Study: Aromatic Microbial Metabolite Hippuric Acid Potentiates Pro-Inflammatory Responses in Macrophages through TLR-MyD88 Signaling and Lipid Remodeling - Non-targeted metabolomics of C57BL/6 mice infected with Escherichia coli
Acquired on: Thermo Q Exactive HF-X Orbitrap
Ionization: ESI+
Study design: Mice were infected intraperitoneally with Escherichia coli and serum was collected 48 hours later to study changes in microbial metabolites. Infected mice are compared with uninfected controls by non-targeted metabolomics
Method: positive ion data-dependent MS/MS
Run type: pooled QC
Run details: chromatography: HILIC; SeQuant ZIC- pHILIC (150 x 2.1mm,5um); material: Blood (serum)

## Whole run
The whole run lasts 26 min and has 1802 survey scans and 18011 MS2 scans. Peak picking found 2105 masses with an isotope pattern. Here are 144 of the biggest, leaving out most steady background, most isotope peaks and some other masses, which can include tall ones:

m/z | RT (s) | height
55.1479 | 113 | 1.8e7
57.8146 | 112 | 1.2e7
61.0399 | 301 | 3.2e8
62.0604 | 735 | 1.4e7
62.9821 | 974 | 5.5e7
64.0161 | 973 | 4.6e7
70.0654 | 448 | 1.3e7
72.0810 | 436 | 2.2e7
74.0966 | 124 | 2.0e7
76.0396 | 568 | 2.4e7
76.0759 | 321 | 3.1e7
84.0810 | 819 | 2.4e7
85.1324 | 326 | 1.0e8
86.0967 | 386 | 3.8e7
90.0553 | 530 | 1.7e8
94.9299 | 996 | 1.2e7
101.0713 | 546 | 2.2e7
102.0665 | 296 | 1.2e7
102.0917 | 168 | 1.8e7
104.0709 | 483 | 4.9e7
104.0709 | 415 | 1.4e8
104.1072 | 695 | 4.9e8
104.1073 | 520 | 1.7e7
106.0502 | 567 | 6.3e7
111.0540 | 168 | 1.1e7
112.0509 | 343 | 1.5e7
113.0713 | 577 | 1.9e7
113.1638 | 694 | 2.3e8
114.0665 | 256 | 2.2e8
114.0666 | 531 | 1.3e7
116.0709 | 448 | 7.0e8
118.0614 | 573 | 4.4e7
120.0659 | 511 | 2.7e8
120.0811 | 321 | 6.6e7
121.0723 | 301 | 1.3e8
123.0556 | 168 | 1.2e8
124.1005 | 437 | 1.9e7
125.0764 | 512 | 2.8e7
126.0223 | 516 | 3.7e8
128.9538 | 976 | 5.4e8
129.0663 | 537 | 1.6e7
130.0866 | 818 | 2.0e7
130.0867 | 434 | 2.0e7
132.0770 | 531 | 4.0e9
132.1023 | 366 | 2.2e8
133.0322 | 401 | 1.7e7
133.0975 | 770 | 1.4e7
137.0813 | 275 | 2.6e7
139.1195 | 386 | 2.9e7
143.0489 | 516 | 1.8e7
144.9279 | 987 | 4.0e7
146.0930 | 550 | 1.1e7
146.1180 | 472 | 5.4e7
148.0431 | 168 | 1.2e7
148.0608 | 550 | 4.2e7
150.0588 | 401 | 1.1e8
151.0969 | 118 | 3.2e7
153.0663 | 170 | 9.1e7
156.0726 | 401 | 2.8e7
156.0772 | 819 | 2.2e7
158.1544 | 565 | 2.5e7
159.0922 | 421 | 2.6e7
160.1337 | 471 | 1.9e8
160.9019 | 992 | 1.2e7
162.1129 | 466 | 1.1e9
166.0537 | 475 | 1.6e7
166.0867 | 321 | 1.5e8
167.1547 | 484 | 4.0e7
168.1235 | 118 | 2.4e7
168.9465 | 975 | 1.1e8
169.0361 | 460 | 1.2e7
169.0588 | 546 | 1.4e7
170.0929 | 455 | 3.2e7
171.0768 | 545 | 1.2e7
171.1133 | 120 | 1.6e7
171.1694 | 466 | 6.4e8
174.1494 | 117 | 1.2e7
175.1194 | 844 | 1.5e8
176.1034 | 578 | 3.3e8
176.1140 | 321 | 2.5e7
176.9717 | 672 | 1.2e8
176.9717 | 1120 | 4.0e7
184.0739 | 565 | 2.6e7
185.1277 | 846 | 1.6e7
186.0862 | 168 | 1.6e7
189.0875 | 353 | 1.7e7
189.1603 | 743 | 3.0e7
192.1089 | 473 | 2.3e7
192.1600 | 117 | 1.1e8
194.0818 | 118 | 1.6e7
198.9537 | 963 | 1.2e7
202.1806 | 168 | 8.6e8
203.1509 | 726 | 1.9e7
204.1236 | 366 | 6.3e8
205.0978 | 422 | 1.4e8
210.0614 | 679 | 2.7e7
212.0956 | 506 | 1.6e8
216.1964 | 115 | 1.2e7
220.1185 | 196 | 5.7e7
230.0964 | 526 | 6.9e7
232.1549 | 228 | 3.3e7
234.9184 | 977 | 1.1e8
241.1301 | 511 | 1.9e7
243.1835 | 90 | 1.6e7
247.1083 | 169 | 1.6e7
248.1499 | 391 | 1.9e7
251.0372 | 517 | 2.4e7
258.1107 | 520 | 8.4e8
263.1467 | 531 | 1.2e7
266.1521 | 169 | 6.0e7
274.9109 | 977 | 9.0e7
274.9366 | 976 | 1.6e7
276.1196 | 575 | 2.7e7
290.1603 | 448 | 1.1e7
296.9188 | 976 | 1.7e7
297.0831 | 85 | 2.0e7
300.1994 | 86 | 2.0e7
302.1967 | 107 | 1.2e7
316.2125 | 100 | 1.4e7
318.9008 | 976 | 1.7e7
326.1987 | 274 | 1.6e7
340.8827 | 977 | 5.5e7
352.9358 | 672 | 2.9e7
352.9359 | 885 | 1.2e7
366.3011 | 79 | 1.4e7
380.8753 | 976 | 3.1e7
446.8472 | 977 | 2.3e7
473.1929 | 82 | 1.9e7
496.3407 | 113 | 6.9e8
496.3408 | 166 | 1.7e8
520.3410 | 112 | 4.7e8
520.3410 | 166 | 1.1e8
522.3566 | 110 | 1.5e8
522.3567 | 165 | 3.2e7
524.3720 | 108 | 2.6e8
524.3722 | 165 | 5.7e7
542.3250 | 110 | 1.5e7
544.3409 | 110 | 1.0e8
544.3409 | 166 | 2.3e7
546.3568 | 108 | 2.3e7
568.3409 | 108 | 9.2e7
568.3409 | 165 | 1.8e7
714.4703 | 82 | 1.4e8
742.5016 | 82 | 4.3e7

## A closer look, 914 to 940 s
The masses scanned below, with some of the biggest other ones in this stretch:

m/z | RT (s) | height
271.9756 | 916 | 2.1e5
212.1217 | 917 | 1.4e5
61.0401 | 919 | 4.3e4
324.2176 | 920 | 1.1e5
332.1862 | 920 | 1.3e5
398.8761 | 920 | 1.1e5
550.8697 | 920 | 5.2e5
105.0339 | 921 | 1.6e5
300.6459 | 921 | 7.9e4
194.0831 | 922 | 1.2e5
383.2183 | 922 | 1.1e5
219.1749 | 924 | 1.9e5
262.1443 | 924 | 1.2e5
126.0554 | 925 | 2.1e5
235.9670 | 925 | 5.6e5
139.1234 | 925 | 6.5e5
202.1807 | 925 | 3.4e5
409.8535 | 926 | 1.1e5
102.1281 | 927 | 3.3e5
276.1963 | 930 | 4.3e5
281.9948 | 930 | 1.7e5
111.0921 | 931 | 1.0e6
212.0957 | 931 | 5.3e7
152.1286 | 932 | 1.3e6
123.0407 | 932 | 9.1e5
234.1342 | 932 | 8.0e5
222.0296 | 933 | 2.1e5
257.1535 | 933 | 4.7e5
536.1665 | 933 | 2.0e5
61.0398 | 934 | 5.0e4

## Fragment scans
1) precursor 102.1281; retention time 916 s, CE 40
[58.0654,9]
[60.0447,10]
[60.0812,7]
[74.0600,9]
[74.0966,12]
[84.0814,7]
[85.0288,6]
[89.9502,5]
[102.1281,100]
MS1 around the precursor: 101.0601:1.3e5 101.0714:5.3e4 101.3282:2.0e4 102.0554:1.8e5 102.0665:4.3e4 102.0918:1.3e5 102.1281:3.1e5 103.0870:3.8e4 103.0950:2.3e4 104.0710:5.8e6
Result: Ion formula C6H16N+; adduct and structure open. The spectrum may be mixed.

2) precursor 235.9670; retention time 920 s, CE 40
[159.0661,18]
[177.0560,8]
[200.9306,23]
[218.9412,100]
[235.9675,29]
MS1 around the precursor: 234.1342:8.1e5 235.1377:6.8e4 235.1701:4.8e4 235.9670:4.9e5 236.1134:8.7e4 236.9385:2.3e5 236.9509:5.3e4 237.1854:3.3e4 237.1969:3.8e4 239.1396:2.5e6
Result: Reads as inorganic or metal-containing ion.

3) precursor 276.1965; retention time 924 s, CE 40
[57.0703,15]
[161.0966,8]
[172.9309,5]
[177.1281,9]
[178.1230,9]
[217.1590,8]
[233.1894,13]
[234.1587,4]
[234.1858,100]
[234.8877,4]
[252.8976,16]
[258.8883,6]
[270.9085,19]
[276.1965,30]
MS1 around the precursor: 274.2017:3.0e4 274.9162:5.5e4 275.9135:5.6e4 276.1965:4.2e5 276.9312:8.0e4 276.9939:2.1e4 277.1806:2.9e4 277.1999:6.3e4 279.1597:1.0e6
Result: Ion formula C17H26NO2+; adduct and structure open.
Peak formulas, by exact mass:
- 57.0703 = C4H9+
- 161.0966 = C11H13O+ loss of C6H13NO
- 177.1281 = C12H17O+ loss of C5H9NO
- 178.1230 = C11H16NO+ loss of C6H10O
- 217.1590 = C15H21O+ loss of C2H5NO
- 234.1858 = C15H24NO+ loss of C2H2O
- 276.1965 = precursor
Possible structures for C17H25NO2 [M+H]+ (probability):
- CC(C)(C)c1cc(C2CC(=O)N2)cc(C(C)(C)C)c1O (in silico), p=10%
- 3-(3,5-ditert-butyl-2-hydroxyphenyl)prop-2-enamide, CC(C)(C)c1cc(C=CC(N)=O)c(O)c(C(C)(C)C)c1, p=3%
- other, p=87%

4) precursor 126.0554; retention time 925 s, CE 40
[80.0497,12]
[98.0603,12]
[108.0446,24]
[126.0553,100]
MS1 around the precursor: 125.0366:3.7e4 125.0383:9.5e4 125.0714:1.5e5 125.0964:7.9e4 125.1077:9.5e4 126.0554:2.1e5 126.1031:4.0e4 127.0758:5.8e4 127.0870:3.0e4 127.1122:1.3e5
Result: Ion C6H8NO2+, likely [M+H]+ of C6H7NO2; structure open.
Peak formulas, by exact mass:
- 80.0497 = C5H6N+ loss of CH2O2
- 98.0603 = C5H8NO+ loss of CO
- 108.0446 = C6H6NO+ loss of H2O
- 126.0553 = precursor
Possible structures for C6H7NO2 [M+H]+ (probability):
- 4-Aminocatechol, Nc1ccc(O)c(O)c1, p=9%
- 3-aminobenzene-1,2-diol, Nc1cccc(O)c1O, p=3%
- other, p=88%

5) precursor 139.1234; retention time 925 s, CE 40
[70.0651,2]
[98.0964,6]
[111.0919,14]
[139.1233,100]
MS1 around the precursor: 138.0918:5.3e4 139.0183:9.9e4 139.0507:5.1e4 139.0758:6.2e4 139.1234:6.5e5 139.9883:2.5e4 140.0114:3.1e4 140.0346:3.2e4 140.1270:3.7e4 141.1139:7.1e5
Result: Ion formula C8H15N2+; adduct and structure open.
Peak formulas, by exact mass:
- 70.0651 = C4H8N+ loss of C4H7N
- 98.0964 = C6H12N+ loss of C2H3N
- 111.0919 = C6H11N2+ loss of C2H4
- 139.1233 = precursor

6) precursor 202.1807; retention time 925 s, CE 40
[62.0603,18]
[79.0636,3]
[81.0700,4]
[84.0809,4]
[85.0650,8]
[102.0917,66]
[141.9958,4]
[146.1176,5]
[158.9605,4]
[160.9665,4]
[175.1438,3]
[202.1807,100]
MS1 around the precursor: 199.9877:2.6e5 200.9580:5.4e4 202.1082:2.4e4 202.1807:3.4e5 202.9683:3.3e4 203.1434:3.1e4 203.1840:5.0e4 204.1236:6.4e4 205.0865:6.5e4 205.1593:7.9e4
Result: Putatively 4-Hydroxy-1-(2-hydroxyethyl)-2,2,6,6-tetramethylpiperidine (C11H23NO2, [M+H]+): CC1(C)CC(O)CC(C)(C)N1CCO.
Peak formulas, by exact mass:
- 62.0603 = C2H8NO+ loss of C9H16O
- 81.0700 = C6H9+
- 84.0809 = C5H10N+ tetrahydropyridinium (piperidine type)
- 85.0650 = C5H9O+ loss of C6H15NO
- 102.0917 = C5H12NO+ loss of C6H12O
- 146.1176 = C7H16NO2+ loss of C4H8
- 202.1807 = precursor

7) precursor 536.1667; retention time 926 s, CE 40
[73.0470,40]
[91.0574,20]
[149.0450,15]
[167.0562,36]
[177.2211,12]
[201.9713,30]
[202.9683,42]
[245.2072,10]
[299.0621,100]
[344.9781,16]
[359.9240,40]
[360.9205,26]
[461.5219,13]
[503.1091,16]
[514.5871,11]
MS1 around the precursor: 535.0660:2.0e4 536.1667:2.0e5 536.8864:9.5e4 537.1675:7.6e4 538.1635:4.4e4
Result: Reads as siloxane background ion.

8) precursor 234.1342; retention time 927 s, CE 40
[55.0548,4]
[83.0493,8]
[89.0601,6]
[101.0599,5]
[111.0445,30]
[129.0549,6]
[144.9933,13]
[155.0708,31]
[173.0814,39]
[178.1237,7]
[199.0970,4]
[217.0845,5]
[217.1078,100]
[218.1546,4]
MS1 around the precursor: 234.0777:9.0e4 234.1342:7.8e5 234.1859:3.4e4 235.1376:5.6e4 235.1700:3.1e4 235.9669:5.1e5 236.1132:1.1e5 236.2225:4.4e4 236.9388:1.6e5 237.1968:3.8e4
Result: Ion formula C10H20NO5+; adduct and structure open.
Peak formulas, by exact mass:
- 55.0548 = C4H7+ loss of C6H13NO5
- 83.0493 = C5H7O+ loss of C5H13NO4
- 89.0601 = C4H9O2+ loss of C6H11NO3
- 101.0599 = C5H9O2+ loss of C5H11NO3
- 111.0445 = C6H7O2+
- 129.0549 = C6H9O3+ loss of C4H11NO2
- 155.0708 = C8H11O3+
- 173.0814 = C8H13O4+ loss of C2H7NO
- 217.1078 = C10H17O5+ loss of NH3

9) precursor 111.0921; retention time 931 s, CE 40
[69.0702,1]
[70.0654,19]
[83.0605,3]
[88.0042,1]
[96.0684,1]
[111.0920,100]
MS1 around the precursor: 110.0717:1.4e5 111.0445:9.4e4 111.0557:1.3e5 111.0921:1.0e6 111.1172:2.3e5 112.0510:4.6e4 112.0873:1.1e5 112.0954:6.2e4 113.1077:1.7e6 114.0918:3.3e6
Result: Ion formula C6H11N2+; adduct and structure open.
Peak formulas, by exact mass:
- 69.0702 = C5H9+ loss of CH2N2
- 70.0654 = C4H8N+ loss of C2H3N
- 83.0605 = C4H7N2+ loss of C2H4
- 111.0920 = precursor

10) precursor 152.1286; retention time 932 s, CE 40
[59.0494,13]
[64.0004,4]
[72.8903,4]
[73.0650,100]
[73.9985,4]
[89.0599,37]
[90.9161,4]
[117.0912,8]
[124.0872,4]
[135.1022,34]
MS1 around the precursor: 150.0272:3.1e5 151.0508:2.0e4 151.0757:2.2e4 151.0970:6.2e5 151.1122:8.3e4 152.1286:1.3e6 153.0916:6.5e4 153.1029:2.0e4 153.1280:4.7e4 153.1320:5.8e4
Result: Ion C6H18NO3+, likely [M+NH4]+ of C6H14O3; structure open.
Peak formulas, by exact mass:
- 59.0494 = C3H7O+
- 73.0650 = C4H9O+
- 89.0599 = C4H9O2+
- 117.0912 = C6H13O2+ loss of H2O + NH3
- 135.1022 = C6H15O3+ loss of NH3
Possible structures for C6H14O3 [M+NH4]+ (probability):
- 2-(2-Ethoxyethoxy)ethanol, CCOCCOCCO, p=60%
- other, p=40%

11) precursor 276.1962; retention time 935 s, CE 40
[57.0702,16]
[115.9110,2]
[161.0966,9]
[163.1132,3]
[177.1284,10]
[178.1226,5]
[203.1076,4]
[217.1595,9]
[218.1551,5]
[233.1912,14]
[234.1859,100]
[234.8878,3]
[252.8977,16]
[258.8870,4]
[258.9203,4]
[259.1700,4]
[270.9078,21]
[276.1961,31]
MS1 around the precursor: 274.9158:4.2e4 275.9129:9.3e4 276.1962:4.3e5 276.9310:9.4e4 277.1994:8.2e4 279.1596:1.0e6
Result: Ion formula C17H26NO2+; adduct and structure open.
Peak formulas, by exact mass:
- 57.0702 = C4H9+
- 161.0966 = C11H13O+ loss of C6H13NO
- 177.1284 = C12H17O+ loss of C5H9NO
- 178.1226 = C11H16NO+ loss of C6H10O
- 217.1595 = C15H21O+ loss of C2H5NO
- 218.1551 = C14H20NO+ loss of C3H6O
- 233.1912 = C16H25O+ loss of HNCO
- 234.1859 = C15H24NO+ loss of C2H2O
- 276.1961 = precursor
Possible structures for C17H25NO2 [M+H]+ (probability):
- CC(C)(C)c1cc(C2CC(=O)N2)cc(C(C)(C)C)c1O (in silico), p=10%
- 3-(3,5-ditert-butyl-2-hydroxyphenyl)prop-2-enamide, CC(C)(C)c1cc(C=CC(N)=O)c(O)c(C(C)(C)C)c1, p=3%
- other, p=87%

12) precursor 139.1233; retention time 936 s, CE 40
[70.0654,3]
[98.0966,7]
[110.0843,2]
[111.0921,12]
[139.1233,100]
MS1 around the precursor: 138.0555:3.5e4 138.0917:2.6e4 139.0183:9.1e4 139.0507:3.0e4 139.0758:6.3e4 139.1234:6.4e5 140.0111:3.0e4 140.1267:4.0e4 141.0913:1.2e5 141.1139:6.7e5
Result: Ion formula C8H15N2+; adduct and structure open.
Peak formulas, by exact mass:
- 70.0654 = C4H8N+ loss of C4H7N
- 98.0966 = C6H12N+ loss of C2H3N
- 111.0921 = C6H11N2+ loss of C2H4
- 139.1233 = precursor

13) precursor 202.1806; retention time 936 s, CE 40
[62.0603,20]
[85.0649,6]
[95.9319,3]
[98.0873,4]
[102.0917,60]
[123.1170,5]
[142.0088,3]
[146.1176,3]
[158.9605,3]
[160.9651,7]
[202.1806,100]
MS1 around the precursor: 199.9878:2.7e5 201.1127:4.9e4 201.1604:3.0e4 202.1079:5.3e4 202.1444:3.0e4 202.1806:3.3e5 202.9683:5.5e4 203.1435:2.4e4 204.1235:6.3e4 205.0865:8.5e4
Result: [M+H]+ of C11H23NO2; a weak lead is 4-Hydroxy-1-(2-hydroxyethyl)-2,2,6,6-tetramethylpiperidine, CC1(C)CC(O)CC(C)(C)N1CCO or something close to it. Class: Piperidines.
Peak formulas, by exact mass:
- 62.0603 = C2H8NO+ loss of C9H16O
- 85.0649 = C5H9O+ loss of C6H15NO
- 102.0917 = C5H12NO+ loss of C6H12O
- 123.1170 = C9H15+
- 146.1176 = C7H16NO2+ loss of C4H8
- 202.1806 = precursor
Possible structures for C11H23NO2 [M+H]+ (probability):
- 4-Hydroxy-1-(2-hydroxyethyl)-2,2,6,6-tetramethylpiperidine, CC1(C)CC(O)CC(C)(C)N1CCO, p=39%
- 1-(2-hydroxyethyl)-2,2,5,6-tetramethylpiperidin-4-ol, CC1C(O)CC(C)(C)N(CCO)C1C, p=4%
- 1-(2-hydroxyethyl)-2,2,5,5-tetramethylpiperidin-4-ol, CC1(C)CN(CCO)C(C)(C)CC1O, p=4%
- other, p=53%

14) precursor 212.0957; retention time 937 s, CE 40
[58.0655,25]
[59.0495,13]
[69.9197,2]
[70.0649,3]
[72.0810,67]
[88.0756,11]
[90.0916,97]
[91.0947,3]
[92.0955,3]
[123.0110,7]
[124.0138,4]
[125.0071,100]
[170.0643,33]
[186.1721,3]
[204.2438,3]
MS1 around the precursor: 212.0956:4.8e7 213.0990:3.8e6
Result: Ion C7H18NO4S+, likely [M+H]+ of C7H17NO4S; structure open. Class: Organic sulfonic acids and derivatives.
Peak formulas, by exact mass:
- 58.0655 = C3H8N+ loss of C4H10O4S
- 59.0495 = C3H7O+ loss of C4H11NO3S
- 72.0810 = C4H10N+ loss of C3H8O4S
- 88.0756 = C4H10NO+ loss of C3H8O3S
- 90.0916 = C4H12NO+ loss of C3H6O3S
- 123.0110 = C3H7O3S+ loss of C4H11NO
Possible structures for C7H17NO4S [M+H]+ (probability):
- C[N+](C)(CCO)CCCS(=O)(=O)[O-], p=36%
- CCN(CCO)CCCS(=O)(=O)O (in silico), p=4%
- other, p=60%

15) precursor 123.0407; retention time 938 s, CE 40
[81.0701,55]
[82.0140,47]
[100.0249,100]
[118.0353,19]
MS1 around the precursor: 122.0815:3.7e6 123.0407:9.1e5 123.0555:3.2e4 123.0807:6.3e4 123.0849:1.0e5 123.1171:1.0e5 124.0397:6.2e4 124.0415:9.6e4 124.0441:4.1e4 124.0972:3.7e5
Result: Reads as magnesium adduct ion (MgC4H7N2O+). A better scan would help confirm this.

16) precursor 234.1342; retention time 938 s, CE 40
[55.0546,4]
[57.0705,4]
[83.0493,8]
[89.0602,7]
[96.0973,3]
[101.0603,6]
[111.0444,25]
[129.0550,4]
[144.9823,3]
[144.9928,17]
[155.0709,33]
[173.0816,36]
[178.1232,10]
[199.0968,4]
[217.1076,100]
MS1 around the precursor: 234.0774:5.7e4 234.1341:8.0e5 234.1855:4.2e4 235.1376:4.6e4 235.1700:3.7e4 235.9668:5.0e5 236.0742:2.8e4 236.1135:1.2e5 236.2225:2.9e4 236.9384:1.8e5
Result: Ion formula C10H20NO5+; adduct and structure open.
Peak formulas, by exact mass:
- 55.0546 = C4H7+ loss of C6H13NO5
- 57.0705 = C4H9+ loss of C6H11NO5
- 83.0493 = C5H7O+ loss of C5H13NO4
- 89.0602 = C4H9O2+ loss of C6H11NO3
- 101.0603 = C5H9O2+ loss of C5H11NO3
- 111.0444 = C6H7O2+
- 129.0550 = C6H9O3+ loss of C4H11NO2
- 155.0709 = C8H11O3+
- 173.0816 = C8H13O4+ loss of C2H7NO
- 217.1076 = C10H17O5+ loss of NH3

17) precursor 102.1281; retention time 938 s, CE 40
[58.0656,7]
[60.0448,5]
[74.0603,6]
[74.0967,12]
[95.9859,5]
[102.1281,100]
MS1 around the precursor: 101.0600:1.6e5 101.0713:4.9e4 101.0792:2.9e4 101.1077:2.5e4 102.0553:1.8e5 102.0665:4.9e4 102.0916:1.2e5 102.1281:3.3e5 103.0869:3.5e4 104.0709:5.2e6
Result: Ion C6H16N+, likely [M+H]+ of C6H15N; structure open. The spectrum may be mixed.
Peak formulas, by exact mass:
- 58.0656 = C3H8N+ loss of C3H8
- 74.0967 = C4H12N+ loss of C2H4
- 102.1281 = precursor
Possible structures for C6H15N [M+H]+ (probability):
- Triethylamine, CCN(CC)CC, p=41%
- hexylamine, CCCCCCN, p=23%
- 1,3-Dimethylbutylamine, CC(C)CC(C)N, p=5%
- other, p=31%

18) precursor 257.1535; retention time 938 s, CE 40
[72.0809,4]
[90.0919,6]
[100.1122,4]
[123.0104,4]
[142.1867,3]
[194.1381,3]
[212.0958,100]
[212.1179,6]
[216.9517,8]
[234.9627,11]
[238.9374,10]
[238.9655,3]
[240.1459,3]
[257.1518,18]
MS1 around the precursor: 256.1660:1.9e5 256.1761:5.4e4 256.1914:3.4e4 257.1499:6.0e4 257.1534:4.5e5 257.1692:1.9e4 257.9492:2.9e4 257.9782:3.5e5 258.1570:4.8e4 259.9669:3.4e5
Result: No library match. Formula: undetermined. Neutral losses: C2H7N to 212.0958. Small ions: 90.0919 C4H12NO+.

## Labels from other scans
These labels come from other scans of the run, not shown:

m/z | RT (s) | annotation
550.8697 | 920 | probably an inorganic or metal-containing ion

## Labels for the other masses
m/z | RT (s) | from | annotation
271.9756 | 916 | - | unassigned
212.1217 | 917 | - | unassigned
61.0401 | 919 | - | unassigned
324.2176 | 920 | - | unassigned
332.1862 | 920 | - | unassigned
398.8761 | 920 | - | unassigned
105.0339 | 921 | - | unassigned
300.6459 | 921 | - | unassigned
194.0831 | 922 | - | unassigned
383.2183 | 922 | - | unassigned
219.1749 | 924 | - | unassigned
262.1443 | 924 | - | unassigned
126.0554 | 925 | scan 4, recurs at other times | probably C6H7NO2 [M+H]+ (perhaps background, or a peak's tail)
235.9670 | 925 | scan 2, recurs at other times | probably an inorganic or metal-containing ion (perhaps background, or a peak's tail)
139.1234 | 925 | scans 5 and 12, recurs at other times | C8H15N2+ (perhaps background, or a peak's tail)
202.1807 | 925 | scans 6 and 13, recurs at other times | putatively 4-Hydroxy-1-(2-hydroxyethyl)-2,2,6,6-tetramethylpiperidine, C11H23NO2 [M+H]+, usually a lab contaminant (perhaps background, or a peak's tail)
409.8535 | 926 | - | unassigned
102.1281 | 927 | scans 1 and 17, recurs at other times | probably C6H15N [M+H]+ (the spectrum may be mixed) (perhaps background, or a peak's tail)
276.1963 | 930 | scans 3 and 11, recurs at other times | C17H26NO2+ (perhaps background, or a peak's tail)
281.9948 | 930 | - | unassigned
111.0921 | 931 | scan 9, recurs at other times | C6H11N2+ (perhaps background, or a peak's tail)
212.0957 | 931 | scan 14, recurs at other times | probably C7H17NO4S [M+H]+ (perhaps background, or a peak's tail)
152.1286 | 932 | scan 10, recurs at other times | probably C6H14O3 [M+NH4]+ (perhaps background, or a peak's tail)
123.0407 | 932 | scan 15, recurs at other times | probably a magnesium adduct ion (perhaps background, or a peak's tail)
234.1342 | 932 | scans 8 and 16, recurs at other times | C10H20NO5+ (perhaps background, or a peak's tail)
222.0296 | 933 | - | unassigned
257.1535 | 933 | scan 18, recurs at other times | unassigned (perhaps background, or a peak's tail)
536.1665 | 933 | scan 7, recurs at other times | probably a siloxane background ion (perhaps background, or a peak's tail)
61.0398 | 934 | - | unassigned